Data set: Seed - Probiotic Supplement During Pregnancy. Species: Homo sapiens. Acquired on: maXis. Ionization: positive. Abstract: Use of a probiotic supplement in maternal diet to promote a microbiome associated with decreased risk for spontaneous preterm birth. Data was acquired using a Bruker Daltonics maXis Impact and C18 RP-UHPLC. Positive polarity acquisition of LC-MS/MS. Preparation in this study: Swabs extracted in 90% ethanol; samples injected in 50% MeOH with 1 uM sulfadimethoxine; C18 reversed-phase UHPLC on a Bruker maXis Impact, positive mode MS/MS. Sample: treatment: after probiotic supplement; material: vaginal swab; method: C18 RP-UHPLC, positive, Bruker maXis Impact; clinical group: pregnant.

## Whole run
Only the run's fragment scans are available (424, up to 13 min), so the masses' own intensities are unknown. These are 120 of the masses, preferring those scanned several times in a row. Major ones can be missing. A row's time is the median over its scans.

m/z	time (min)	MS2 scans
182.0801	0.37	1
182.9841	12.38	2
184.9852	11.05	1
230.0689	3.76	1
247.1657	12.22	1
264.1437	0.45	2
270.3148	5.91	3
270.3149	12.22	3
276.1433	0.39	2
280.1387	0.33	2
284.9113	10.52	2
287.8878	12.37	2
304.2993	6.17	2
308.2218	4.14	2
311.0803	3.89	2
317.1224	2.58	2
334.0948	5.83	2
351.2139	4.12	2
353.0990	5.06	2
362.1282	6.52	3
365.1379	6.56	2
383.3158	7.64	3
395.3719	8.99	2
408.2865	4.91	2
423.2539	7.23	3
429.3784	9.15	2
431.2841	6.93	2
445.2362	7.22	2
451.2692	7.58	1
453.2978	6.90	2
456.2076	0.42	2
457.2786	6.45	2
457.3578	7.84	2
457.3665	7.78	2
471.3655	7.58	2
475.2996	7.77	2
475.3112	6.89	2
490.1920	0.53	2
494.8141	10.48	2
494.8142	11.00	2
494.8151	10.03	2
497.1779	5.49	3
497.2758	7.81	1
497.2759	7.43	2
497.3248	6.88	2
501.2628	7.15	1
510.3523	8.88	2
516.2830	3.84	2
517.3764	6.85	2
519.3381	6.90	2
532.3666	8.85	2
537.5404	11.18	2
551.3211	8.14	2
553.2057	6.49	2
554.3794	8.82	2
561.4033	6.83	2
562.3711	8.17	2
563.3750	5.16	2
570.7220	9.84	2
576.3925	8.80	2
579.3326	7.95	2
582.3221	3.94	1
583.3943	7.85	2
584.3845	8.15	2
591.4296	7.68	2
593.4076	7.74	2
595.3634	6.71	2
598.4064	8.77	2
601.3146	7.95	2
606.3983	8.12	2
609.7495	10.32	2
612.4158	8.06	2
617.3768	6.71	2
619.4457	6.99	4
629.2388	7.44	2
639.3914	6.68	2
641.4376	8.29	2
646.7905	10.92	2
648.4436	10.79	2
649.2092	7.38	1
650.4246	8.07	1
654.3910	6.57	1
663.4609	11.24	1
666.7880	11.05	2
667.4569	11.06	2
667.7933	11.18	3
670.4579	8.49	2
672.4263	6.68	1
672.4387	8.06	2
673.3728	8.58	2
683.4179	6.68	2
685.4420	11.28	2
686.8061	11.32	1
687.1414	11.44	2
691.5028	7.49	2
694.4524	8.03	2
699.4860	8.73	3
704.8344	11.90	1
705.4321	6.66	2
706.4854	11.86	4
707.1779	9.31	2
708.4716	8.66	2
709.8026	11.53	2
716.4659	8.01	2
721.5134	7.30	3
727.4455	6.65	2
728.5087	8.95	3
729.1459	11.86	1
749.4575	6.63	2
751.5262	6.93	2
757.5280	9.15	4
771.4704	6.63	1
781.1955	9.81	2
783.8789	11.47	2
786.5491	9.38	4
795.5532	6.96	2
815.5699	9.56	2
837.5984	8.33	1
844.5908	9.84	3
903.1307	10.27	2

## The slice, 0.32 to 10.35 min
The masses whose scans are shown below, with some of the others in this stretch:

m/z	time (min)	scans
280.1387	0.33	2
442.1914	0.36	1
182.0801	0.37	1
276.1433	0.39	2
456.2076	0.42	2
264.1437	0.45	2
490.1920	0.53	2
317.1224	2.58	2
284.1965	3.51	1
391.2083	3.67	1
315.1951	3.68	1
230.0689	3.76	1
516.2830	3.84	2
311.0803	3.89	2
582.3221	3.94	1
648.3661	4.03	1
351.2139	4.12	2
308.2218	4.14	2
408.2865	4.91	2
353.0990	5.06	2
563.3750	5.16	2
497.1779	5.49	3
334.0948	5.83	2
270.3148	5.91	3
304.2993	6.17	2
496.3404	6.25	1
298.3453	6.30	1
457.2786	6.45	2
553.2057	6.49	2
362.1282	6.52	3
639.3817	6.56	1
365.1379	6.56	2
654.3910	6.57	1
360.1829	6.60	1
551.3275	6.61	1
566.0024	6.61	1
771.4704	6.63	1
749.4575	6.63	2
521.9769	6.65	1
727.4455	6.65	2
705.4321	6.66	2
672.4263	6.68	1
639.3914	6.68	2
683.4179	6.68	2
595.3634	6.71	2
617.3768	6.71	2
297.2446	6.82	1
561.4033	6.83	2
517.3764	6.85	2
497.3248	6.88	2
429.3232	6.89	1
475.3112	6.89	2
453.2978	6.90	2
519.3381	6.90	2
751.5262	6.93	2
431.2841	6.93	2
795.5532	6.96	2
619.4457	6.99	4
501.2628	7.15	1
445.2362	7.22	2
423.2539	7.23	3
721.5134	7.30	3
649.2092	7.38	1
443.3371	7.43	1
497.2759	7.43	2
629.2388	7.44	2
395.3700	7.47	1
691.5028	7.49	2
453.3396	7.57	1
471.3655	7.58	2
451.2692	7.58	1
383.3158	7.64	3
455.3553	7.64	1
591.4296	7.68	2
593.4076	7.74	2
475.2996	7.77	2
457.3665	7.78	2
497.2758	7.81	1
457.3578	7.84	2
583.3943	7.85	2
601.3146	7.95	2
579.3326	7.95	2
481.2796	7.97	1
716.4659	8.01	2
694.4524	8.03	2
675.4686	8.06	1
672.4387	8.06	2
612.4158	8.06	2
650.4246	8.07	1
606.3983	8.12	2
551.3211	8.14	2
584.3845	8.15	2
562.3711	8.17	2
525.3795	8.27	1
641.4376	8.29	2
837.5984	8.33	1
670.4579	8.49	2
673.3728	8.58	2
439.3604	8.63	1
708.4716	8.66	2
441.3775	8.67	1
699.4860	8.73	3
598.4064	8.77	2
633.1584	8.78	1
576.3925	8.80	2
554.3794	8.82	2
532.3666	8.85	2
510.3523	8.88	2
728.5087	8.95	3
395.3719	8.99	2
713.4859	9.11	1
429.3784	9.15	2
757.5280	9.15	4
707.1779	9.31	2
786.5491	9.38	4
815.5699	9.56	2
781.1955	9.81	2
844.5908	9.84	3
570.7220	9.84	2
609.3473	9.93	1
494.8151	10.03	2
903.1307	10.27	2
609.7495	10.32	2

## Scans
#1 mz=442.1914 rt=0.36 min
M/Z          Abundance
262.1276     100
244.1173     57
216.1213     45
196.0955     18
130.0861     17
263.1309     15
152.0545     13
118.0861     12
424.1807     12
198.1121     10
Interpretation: C17H32NO12+; most likely C17H31NO12 as [M+H]+. No structure assigned. Estimated probability 0.97.
Peaks: 424.1807: C17H30NO11+ (H2O lost); 262.1276: C11H20NO6+; 244.1173: C11H18NO5+; 216.1213: C10H18NO4+; 198.1121: C10H16NO3+; 196.0955: C10H14NO3+; 152.0545: C4H10NO5+; 130.0861: C6H12NO2+; 118.0861: C5H12NO2+

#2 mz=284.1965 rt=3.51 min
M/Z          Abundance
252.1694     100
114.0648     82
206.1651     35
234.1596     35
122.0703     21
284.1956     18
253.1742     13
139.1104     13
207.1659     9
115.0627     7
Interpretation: C14H26N3O3+; most likely C14H25N3O3 as [M+H]+. No structure assigned. Estimated probability 0.96.
Peaks: 284.1956: precursor; 252.1694: C13H22N3O2+ (CH4O lost); 234.1596: C13H20N3O+; 206.1651: C12H20N3+ (C2H6O3 lost); 122.0703: C6H8N3+; 114.0648: C4H8N3O+

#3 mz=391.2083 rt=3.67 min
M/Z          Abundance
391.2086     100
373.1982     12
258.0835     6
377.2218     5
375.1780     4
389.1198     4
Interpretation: Tentative composition C20H32NaO6+. Estimated probability 0.52.
Peaks: 391.2086: precursor; 375.1780: C19H28NaO6+ (CH4 lost); 373.1982: C20H30NaO5+ (H2O lost)

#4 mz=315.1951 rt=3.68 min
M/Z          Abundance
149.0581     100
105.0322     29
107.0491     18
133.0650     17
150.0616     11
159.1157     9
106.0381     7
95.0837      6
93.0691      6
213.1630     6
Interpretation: Formula: undetermined. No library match. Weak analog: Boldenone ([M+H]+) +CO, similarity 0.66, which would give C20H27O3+.

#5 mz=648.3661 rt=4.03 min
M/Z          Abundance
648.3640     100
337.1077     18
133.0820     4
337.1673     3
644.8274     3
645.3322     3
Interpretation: Formula C39H43F2N7 ([M+H]+), rings plus double bonds: 21. No structure assigned.
Peaks: 648.3640: precursor; 337.1673: C24H21N2+; 133.0820: C7H11F2+

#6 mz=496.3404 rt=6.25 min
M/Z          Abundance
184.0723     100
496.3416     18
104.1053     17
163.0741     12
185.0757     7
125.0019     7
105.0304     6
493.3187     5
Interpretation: Ion formula C24H51NO7P+; adduct and structure open. Estimated probability 0.99. Likely class: Glycerophospholipids.
Peaks: 496.3416: precursor; 184.0723: C5H15NO4P+; 163.0741: C10H11O2+; 104.1053: C5H14NO+

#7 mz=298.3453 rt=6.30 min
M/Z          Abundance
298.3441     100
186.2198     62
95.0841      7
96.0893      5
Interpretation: Ion formula C20H44N+; adduct and structure open. This scan alone may not settle the call. Estimated probability 0.92.
Peaks: 298.3441: precursor; 186.2198: C12H28N+

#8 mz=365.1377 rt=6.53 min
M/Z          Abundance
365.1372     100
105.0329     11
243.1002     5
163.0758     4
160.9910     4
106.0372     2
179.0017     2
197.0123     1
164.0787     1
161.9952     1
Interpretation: [M+Na]+ of C20H22O5; best candidate, uncertain: Di(propylene glycol) dibenzoate, CC(COCC(C)OC(=O)c1ccccc1)OC(=O)c1ccccc1. Estimated probability 0.54. Likely class: Benzene and substituted derivatives.
Peaks: 365.1372: precursor; 163.0758: C10H11O2+
Chance of each structure for C20H22O5 [M+Na]+: Di(propylene glycol) dibenzoate, CC(COCC(C)OC(=O)c1ccccc1)OC(=O)c1ccccc1 (0.54); 2-(2-benzoyloxypropoxy)propyl benzoate, CC(COC(=O)c1ccccc1)OCC(C)OC(=O)c1ccccc1 (0.16); 2-(1-benzoyloxypropan-2-yloxy)propyl benzoate, CC(COC(=O)c1ccccc1)OC(C)COC(=O)c1ccccc1 (0.07); not listed (0.23)

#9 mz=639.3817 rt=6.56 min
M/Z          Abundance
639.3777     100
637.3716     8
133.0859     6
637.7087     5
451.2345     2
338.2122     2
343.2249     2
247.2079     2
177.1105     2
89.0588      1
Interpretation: Fragments with one fitting formula: 89.0588 C4H9O2+. Formula: undetermined. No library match.

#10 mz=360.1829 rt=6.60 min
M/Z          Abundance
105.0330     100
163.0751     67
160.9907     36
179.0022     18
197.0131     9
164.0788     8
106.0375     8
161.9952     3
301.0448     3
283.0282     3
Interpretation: Elutes with scan 8, and together they fit one molecule, C20H22O5, as [M+Na]+ there and [M+NH4]+ here. So this ion is probably C20H26NO5+.
Peaks: 163.0751: C10H11O2+; 105.0330: C7H5O+

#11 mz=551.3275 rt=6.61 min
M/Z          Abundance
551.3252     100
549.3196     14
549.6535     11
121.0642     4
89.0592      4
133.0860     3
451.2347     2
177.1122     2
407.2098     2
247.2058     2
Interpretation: Fragments with one fitting formula: 89.0592 C4H9O2+. Formula: undetermined. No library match.

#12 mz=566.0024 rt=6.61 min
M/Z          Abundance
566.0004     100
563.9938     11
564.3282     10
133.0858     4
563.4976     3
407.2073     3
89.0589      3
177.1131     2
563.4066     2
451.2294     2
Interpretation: Fragments with one fitting formula: 89.0589 C4H9O2+. Formula: undetermined. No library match.

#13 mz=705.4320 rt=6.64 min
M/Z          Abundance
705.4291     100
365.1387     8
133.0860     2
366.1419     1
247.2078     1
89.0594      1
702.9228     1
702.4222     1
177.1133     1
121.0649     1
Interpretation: Fragments with one fitting formula: 89.0594 C4H9O2+. Ranked ion formulas (unconfirmed): C38H61N2O10+, score 0.09. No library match.

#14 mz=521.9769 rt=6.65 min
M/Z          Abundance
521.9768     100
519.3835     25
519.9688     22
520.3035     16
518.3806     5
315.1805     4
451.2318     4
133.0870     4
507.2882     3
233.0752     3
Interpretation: Formula: undetermined. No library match.

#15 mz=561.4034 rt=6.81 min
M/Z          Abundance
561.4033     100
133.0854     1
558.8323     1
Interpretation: Likely Octaethylene glycol monododecyl ether, CCCCCCCCCCCCOCCOCCOCCOCCOCCOCCOCCOCCO or a close isomer (C28H58O9, [M+Na]+). This scan alone may not settle the call. Estimated probability 0.76.
Peaks: 561.4033: precursor; 133.0854: C6H13O3+

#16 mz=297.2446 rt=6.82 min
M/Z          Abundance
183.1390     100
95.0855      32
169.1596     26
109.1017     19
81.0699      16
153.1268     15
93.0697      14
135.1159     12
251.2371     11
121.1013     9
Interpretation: Tentative composition C18H33O3+. Estimated probability 0.90.
Peaks: 251.2371: C17H31O+ (CH2O2 lost); 183.1390: C11H19O2+; 169.1596: C11H21O+; 153.1268: C10H17O+; 135.1159: C10H15+; 121.1013: C9H13+; 109.1017: C8H13+; 95.0855: C7H11+; 93.0697: C7H9+; 81.0699: C6H9+

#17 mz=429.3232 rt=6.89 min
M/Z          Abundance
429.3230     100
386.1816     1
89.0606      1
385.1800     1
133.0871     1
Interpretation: Tentative composition C24H45O6+. May be an in-source fragment.

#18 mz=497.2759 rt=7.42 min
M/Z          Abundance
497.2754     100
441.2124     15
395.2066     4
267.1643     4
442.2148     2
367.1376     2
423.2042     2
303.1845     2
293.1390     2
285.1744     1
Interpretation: Tentative composition C28H43NaO4P+. This ion alone may not settle the call. Estimated probability 0.71.
Peaks: 497.2754: precursor; 441.2124: C24H35NaO4P+ (C4H8 lost); 423.2042: C24H33NaO3P+ (C4H10O lost)

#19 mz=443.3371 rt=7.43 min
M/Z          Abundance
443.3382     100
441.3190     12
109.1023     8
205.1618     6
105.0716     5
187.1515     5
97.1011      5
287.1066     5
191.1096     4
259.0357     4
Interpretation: Tentative composition C23H48NaO6+. This ion alone may not settle the call.

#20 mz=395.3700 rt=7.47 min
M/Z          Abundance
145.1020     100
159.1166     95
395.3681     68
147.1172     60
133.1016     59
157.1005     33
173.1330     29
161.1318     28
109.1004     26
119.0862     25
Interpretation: C29H47+; most likely C29H50O2 as [M+H-2H2O]+. No structure assigned. Estimated probability 0.89. Likely class: Steroids and steroid derivatives.
Peaks: 395.3681: precursor; 173.1330: C13H17+; 161.1318: C12H17+; 159.1166: C12H15+; 157.1005: C12H13+; 147.1172: C11H15+; 145.1020: C11H13+; 133.1016: C10H13+; 119.0862: C9H11+; 109.1004: C8H13+

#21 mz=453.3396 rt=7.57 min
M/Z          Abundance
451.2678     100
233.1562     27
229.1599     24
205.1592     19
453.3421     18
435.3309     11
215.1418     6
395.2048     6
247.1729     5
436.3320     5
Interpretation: Ion formula C30H45O3+; adduct and structure open.

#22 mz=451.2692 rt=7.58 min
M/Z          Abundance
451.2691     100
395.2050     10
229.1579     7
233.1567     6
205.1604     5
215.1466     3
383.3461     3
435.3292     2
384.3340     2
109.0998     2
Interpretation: [M+H]+ of C25H38O7; best candidate, uncertain: Laserpitin, CC=C(C)C(=O)OC1CC(C)(O)C(=O)C(OC(=O)C(C)=CC)C2(C)CCC(O)(C(C)C)C12. This scan alone may not settle the call. Estimated probability 0.61.
Peaks: 451.2691: precursor; 395.2050: C21H31O7+ (C4H8 lost); 233.1567: C15H21O2+; 229.1579: C16H21O+; 205.1604: C14H21O+; 109.0998: C8H13+
Chance of each structure for C25H38O7 [M+H]+: Laserpitin, CC=C(C)C(=O)OC1CC(C)(O)C(=O)C(OC(=O)C(C)=CC)C2(C)CCC(O)(C(C)C)C12 (0.61); not listed (0.39)

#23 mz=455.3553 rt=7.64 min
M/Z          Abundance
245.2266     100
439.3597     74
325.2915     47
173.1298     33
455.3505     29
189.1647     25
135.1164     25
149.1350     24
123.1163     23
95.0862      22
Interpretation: Ion formula C30H47O3+; adduct and structure open. Estimated probability 0.94.
Peaks: 455.3505: precursor; 325.2915: C24H37+; 245.2266: C18H29+; 189.1647: C14H21+; 135.1164: C10H15+; 123.1163: C9H15+; 95.0862: C7H11+

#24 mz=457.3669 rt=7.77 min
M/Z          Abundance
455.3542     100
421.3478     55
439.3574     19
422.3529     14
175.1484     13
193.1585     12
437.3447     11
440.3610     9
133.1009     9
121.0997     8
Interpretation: Tentative composition C30H49O3+. This scan alone may not settle the call.

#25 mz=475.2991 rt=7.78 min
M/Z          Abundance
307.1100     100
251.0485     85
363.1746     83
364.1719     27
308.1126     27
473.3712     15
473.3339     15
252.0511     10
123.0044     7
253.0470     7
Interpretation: C28H44O4P+; most likely C28H43O4P as [M+H]+. No structure assigned. Estimated probability 0.89. Likely class: Organic phosphoric acids and derivatives.
Peaks: 363.1746: C20H28O4P+; 307.1100: C16H20O4P+

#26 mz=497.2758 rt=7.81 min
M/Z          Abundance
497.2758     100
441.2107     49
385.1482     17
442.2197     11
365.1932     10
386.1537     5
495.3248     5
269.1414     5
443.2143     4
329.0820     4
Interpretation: Ion formula C28H43NaO4P+; adduct and structure open. This ion alone may not settle the call.

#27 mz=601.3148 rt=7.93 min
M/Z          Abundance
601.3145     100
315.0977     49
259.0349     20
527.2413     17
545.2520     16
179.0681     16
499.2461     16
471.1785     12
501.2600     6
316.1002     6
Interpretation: C28H51NaO10P+; most likely C28H51O10P as [M+Na]+. No structure assigned. This scan alone may not settle the call. Estimated probability 0.77.
Peaks: 601.3145: precursor; 545.2520: C24H43NaO10P+ (C4H8 lost); 527.2413: C24H41NaO9P+ (C4H10O lost); 471.1785: C20H33NaO9P+; 179.0681: C8H12NaO3+

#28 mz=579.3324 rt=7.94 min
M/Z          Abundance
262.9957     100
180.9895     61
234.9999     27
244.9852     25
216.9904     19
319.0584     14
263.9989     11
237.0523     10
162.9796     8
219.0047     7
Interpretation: Appears at about the same time as scan 27, and together they fit one molecule, C28H51O10P, as [M+Na]+ there and [M+H]+ here. That would make the ion C28H52O10P+.
Peaks: 244.9852: C8H6O7P+; 234.9999: C7H8O7P+; 219.0047: C7H8O6P+; 216.9904: C7H6O6P+; 180.9895: C4H6O6P+; 162.9796: C4H4O5P+
Chance of each structure for C28H51O10P [M+H]+: CCCCOC(=O)CC(C(=O)OCCCC)P(=O)(OCCCC)C(CC(=O)OCCCC)C(=O)OCCCC (in silico) (0.13); not listed (0.87)

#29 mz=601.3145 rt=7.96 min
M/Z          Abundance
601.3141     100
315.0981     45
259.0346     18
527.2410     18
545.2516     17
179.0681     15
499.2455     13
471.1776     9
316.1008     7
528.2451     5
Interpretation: C28H51NaO10P+; most likely C28H51O10P as [M+Na]+. No structure assigned. This scan alone may not settle the call. Estimated probability 0.79.
Peaks: 601.3141: precursor; 545.2516: C24H43NaO10P+ (C4H8 lost); 527.2410: C24H41NaO9P+ (C4H10O lost); 471.1776: C20H33NaO9P+; 179.0681: C8H12NaO3+

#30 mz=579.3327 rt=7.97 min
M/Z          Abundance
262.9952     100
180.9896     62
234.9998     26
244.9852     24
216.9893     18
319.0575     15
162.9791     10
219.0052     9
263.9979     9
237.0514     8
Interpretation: Appears at about the same time as scan 27, and together they fit one molecule, C28H51O10P, as [M+Na]+ there and [M+H]+ here. So this ion is probably C28H52O10P+.
Peaks: 244.9852: C8H6O7P+; 237.0514: C8H14O6P+; 234.9998: C7H8O7P+; 219.0052: C7H8O6P+; 216.9893: C7H6O6P+; 180.9896: C4H6O6P+; 162.9791: C4H4O5P+
Chance of each structure for C28H51O10P [M+H]+: CCCCOC(=O)CC(C(=O)OCCCC)P(=O)(OCCCC)C(CC(=O)OCCCC)C(=O)OCCCC (in silico) (0.13); not listed (0.87)

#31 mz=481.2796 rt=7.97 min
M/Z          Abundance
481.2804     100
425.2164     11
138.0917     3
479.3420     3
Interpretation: C24H42NaO8+; most likely C24H42O8 as [M+Na]+. No structure assigned. This ion alone may not settle the call. Estimated probability 0.82.
Peaks: 481.2804: precursor; 425.2164: C20H34NaO8+ (C4H8 lost)

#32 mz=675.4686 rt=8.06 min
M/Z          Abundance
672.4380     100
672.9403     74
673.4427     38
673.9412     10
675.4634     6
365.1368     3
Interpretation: Tentative composition C34H68NaO11+. Much of the strong signal is not assigned to this ion.

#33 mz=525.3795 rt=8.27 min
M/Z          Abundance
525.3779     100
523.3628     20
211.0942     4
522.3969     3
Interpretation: Ion formula C28H54NaO7+; adduct and structure open. This scan alone may not settle the call.

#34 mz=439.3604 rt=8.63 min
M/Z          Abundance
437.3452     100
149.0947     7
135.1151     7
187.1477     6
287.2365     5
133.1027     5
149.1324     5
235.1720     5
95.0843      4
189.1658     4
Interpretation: C30H47O2+; most likely C30H46O2 as [M+H]+. No structure assigned.

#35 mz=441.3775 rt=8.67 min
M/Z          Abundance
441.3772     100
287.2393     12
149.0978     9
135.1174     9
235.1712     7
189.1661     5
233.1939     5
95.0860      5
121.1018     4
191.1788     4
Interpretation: [M+H]+ of C30H48O2, probably 11-oxo-alpha-amyrin, CC1CCC2(C)CCC3(C)C(=CC(=O)C4C5(C)CCC(O)C(C)(C)C5CCC43C)C2C1C. Estimated probability 0.71. Likely class: Prenol lipids.
Peaks: 441.3772: precursor; 287.2393: C20H31O+; 235.1712: C15H23O2+; 191.1788: C14H23+; 189.1661: C14H21+; 149.0978: C10H13O+; 135.1174: C10H15+; 121.1018: C9H13+; 95.0860: C7H11+
Chance of each structure for C30H48O2 [M+H]+: 11-oxo-alpha-amyrin, CC1CCC2(C)CCC3(C)C(=CC(=O)C4C5(C)CCC(O)C(C)(C)C5CCC43C)C2C1C (0.71); 11-oxo-beta-amyrin, CC1(C)CCC2(C)CCC3(C)C(=CC(=O)C4C5(C)CCC(O)C(C)(C)C5CCC43C)C2C1 (0.16); not listed (0.13)

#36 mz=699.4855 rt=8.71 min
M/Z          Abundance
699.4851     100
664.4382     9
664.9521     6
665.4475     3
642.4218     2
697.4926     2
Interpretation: Tentative composition C40H68NaO8+. This scan alone may not settle the call.

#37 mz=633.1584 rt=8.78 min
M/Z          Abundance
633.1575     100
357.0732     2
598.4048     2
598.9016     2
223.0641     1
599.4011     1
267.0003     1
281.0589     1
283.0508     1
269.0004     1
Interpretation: Likely siloxane background ion. This scan alone may not settle the call. Estimated probability 0.77.

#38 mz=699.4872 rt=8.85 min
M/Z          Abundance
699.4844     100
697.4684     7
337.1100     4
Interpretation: Tentative composition C40H68NaO8+. This scan alone may not settle the call.

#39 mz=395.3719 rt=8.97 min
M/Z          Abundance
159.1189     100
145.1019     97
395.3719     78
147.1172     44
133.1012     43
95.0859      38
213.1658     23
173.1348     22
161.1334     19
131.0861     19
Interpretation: Tentative composition C29H47+. Estimated probability 0.84. Likely class: Steroids and steroid derivatives. This scan alone may not settle the call.
Peaks: 395.3719: precursor; 213.1658: C16H21+; 173.1348: C13H17+; 161.1334: C12H17+; 159.1189: C12H15+; 147.1172: C11H15+; 145.1019: C11H13+; 133.1012: C10H13+; 131.0861: C10H11+; 95.0859: C7H11+
Chance of each structure: Ikshusterol, CCC(CCC(C)C1CCC2C3C(O)C=C4CC(O)CCC4(C)C3CCC12C)C(C)C as [M+H-2H2O]+ (0.13); Stigmast-4-ene-3,6-diol, CCC(CCC(C)C1CCC2C3CC(O)C4=CC(O)CCC4(C)C3CCC12C)C(C)C as [M+H-2H2O]+ (0.03); CCC(CCC(C)C1CCC2C3C=CC4=CC=CCC4(C)C3CCC12C)C(C)C as [M+H]+ (0.03); not listed (0.81)

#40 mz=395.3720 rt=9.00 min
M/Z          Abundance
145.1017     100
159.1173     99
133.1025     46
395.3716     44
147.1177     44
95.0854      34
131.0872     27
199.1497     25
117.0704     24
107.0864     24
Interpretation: Tentative composition C29H47+. Estimated probability 0.85. Likely class: Steroids and steroid derivatives. This scan alone may not settle the call.
Peaks: 395.3716: precursor; 199.1497: C15H19+; 159.1173: C12H15+; 147.1177: C11H15+; 145.1017: C11H13+; 133.1025: C10H13+; 131.0872: C10H11+; 117.0704: C9H9+; 107.0864: C8H11+; 95.0854: C7H11+
Chance of each structure: Ikshusterol, CCC(CCC(C)C1CCC2C3C(O)C=C4CC(O)CCC4(C)C3CCC12C)C(C)C as [M+H-2H2O]+ (0.15); Stigmast-4-ene-3,6-diol, CCC(CCC(C)C1CCC2C3CC(O)C4=CC(O)CCC4(C)C3CCC12C)C(C)C as [M+H-2H2O]+ (0.04); CCC(CCC(C)C1CCC2C3C=CC4=CC=CCC4(C)C3CCC12C)C(C)C as [M+H]+ (0.03); not listed (0.78)

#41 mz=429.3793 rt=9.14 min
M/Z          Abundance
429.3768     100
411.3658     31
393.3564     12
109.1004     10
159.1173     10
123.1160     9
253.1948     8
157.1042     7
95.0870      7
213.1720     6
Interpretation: Precursor loses H2O to 411.3658, 2 H2O to 393.3564. Fragments with one fitting formula: 95.0870 C7H11+. Ranked ion formulas (unconfirmed): C23H49N4O3+, score 0.12. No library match.

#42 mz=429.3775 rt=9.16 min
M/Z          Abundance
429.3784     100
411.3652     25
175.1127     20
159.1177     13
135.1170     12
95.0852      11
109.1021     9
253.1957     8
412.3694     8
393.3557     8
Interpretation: Ion formula C29H49O2+; adduct and structure open. This scan alone may not settle the call. Estimated probability 0.95.
Peaks: 429.3784: precursor; 411.3652: C29H47O+ (H2O lost); 393.3557: C29H45+ (2 H2O lost); 175.1127: C12H15O+; 159.1177: C12H15+; 135.1170: C10H15+; 109.1021: C8H13+; 95.0852: C7H11+

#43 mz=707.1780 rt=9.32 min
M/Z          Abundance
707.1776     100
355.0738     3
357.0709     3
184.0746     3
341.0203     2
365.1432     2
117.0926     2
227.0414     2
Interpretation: Likely siloxane background ion. This scan alone may not settle the call. Estimated probability 0.90.

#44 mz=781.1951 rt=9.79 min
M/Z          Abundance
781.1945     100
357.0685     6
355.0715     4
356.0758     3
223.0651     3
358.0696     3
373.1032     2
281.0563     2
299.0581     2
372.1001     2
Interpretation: Likely siloxane background ion. This scan alone may not settle the call. Estimated probability 0.89.

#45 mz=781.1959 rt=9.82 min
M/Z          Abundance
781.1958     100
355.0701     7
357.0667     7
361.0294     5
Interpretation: Likely siloxane background ion. This scan alone may not settle the call. Estimated probability 0.86.

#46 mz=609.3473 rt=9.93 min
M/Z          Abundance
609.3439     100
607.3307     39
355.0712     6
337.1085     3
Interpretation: Tentative composition C34H50NaO8+. This scan alone may not settle the call.

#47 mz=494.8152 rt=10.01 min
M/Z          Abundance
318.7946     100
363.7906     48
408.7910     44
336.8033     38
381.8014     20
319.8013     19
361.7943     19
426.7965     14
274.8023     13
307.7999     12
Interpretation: Likely inorganic or metal-containing ion. Estimated probability 0.80.

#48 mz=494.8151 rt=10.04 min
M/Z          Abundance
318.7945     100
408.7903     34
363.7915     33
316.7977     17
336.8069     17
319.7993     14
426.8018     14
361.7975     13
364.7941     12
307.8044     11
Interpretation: Likely inorganic or metal-containing ion. Estimated probability 0.80.

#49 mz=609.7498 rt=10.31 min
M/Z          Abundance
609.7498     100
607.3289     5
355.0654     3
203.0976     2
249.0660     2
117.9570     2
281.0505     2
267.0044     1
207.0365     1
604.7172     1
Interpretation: Likely siloxane background ion. This scan alone may not settle the call. Estimated probability 0.93.

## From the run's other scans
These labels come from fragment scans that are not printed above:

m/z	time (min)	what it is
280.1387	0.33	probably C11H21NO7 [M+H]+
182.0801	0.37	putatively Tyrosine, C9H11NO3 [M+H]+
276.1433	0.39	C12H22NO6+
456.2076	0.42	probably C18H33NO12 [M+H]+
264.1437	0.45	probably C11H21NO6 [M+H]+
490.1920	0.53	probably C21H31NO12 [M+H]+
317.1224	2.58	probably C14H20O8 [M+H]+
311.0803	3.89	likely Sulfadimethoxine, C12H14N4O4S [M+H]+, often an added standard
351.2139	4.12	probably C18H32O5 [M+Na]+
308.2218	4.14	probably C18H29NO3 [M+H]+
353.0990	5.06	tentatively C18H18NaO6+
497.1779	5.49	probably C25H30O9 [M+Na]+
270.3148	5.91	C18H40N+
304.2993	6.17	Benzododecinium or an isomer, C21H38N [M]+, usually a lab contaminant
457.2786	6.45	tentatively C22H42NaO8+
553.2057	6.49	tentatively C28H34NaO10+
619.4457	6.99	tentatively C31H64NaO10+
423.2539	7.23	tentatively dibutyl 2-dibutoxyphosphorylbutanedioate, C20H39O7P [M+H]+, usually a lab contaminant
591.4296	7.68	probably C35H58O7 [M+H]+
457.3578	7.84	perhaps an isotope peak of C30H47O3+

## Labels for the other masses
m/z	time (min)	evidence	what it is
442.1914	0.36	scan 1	probably C17H31NO12 [M+H]+
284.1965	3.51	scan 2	probably C14H25N3O3 [M+H]+
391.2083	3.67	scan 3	tentatively C20H32NaO6+
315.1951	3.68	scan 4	unknown
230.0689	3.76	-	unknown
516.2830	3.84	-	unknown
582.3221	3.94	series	likely an ethoxylated polymer, in a series with steps of C2H4O
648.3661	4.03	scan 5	probably C39H43F2N7 [M+H]+
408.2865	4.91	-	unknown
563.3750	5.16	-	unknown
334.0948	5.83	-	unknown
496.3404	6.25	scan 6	C24H51NO7P+
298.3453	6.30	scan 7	probably C20H44N+
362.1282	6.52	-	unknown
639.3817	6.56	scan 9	unknown
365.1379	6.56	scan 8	tentatively Di(propylene glycol) dibenzoate, C20H22O5 [M+Na]+, usually a lab contaminant
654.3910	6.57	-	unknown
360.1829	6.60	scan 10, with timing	probably [M+NH4]+ of the molecule that gives 365.1379 (tentatively Di(propylene glycol) dibenzoate), usually a lab contaminant
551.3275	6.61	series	likely an ethoxylated polymer, in a series with steps of C2H4O
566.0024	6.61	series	likely an ethoxylated polymer, in a series with steps of C2H4O
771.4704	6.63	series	likely an ethoxylated polymer, in a series with steps of C2H4O
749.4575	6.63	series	likely an ethoxylated polymer, in a series with steps of C2H4O
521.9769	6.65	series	likely an ethoxylated polymer, in a series with steps of C2H4O
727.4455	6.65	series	likely an ethoxylated polymer, in a series with steps of C2H4O
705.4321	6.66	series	likely an ethoxylated polymer, in a series with steps of C2H4O
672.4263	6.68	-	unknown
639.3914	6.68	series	likely an ethoxylated polymer, in a series with steps of C2H4O
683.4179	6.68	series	likely an ethoxylated polymer, in a series with steps of C2H4O
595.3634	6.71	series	likely an ethoxylated polymer, in a series with steps of C2H4O
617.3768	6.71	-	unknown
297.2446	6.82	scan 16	tentatively C18H33O3+
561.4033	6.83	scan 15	likely Octaethylene glycol monododecyl ether or an isomer, C28H58O9 [M+Na]+, usually a lab contaminant
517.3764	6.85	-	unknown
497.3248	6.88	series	likely an ethoxylated polymer, in a series with steps of C2H4O
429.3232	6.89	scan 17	tentatively C24H45O6+
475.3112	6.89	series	likely an ethoxylated polymer, in a series with steps of C2H4O
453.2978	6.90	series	likely an ethoxylated polymer, in a series with steps of C2H4O
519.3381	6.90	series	likely an ethoxylated polymer, in a series with steps of C2H4O
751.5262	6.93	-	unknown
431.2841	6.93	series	likely an ethoxylated polymer, in a series with steps of C2H4O
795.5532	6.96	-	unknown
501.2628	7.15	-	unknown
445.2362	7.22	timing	probably [M+Na]+ of the molecule that gives 423.2539 (tentatively dibutyl 2-dibutoxyphosphorylbutanedioate), usually a lab contaminant
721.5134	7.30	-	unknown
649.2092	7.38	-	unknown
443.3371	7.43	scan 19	tentatively C23H48NaO6+
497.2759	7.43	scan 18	tentatively C28H43NaO4P+
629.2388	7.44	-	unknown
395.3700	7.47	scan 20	probably C29H50O2 [M+H-2H2O]+
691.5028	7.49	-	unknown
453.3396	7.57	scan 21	probably C30H45O3+
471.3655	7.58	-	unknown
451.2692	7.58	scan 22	tentatively Laserpitin, C25H38O7 [M+H]+
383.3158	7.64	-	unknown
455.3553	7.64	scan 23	C30H47O3+
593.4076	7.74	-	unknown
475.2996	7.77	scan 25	probably C28H43O4P [M+H]+
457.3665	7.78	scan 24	tentatively C30H49O3+
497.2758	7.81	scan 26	probably C28H43NaO4P+
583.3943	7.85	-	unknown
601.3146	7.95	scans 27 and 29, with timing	probably [M+Na]+ of the molecule that gives 579.3326 (C28H51O10P)
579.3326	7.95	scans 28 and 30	probably C28H51O10P [M+H]+
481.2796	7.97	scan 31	probably C24H42O8 [M+Na]+
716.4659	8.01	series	likely an ethoxylated polymer, in a series with steps of C2H4O
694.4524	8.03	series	likely an ethoxylated polymer, in a series with steps of C2H4O
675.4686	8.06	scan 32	tentatively C34H68NaO11+ (the spectrum may be mixed)
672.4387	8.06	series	likely an ethoxylated polymer, in a series with steps of C2H4O
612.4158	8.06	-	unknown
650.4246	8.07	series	likely an ethoxylated polymer, in a series with steps of C2H4O
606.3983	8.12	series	likely an ethoxylated polymer, in a series with steps of C2H4O
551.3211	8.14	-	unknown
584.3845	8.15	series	likely an ethoxylated polymer, in a series with steps of C2H4O
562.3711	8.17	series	likely an ethoxylated polymer, in a series with steps of C2H4O
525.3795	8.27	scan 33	probably C28H54NaO7+
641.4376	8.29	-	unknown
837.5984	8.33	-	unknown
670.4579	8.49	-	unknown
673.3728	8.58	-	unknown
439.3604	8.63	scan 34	probably C30H46O2 [M+H]+
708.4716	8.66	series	likely an ethoxylated polymer, in a series with steps of C2H4O
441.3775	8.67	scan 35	likely 11-oxo-alpha-amyrin, C30H48O2 [M+H]+
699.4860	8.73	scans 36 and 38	tentatively C40H68NaO8+
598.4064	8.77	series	likely an ethoxylated polymer, in a series with steps of C2H4O
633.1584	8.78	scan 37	probably a siloxane background ion
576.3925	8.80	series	likely an ethoxylated polymer, in a series with steps of C2H4O
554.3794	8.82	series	likely an ethoxylated polymer, in a series with steps of C2H4O
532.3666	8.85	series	likely an ethoxylated polymer, in a series with steps of C2H4O
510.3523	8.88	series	likely an ethoxylated polymer, in a series with steps of C2H4O
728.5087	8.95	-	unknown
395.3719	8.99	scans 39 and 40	tentatively C29H47+
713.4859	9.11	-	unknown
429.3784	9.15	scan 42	probably C29H49O2+
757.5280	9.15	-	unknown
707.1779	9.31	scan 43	probably a siloxane background ion
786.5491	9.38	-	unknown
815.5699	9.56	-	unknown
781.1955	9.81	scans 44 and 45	probably a siloxane background ion
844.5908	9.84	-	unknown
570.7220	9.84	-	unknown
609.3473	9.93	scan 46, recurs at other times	tentatively C34H50NaO8+ (perhaps background, or a peak's tail)
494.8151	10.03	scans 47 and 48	probably an inorganic or metal-containing ion
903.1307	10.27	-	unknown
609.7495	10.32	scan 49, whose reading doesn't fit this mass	unknown

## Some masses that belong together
- At 6.56 min, 2 masses probably come from one molecule, tentatively Di(propylene glycol) dibenzoate (C20H22O5), usually a lab contaminant: 365.1379 [M+Na]+ and 360.1829 [M+NH4]+.
- At 7.23 min, 2 masses probably come from one molecule, tentatively dibutyl 2-dibutoxyphosphorylbutanedioate (C20H39O7P), usually a lab contaminant: 423.2539 [M+H]+ and 445.2362 [M+Na]+.
- At 7.95 min, 2 masses probably come from one molecule, C28H51O10P: 579.3326 [M+H]+ and 601.3146 [M+Na]+.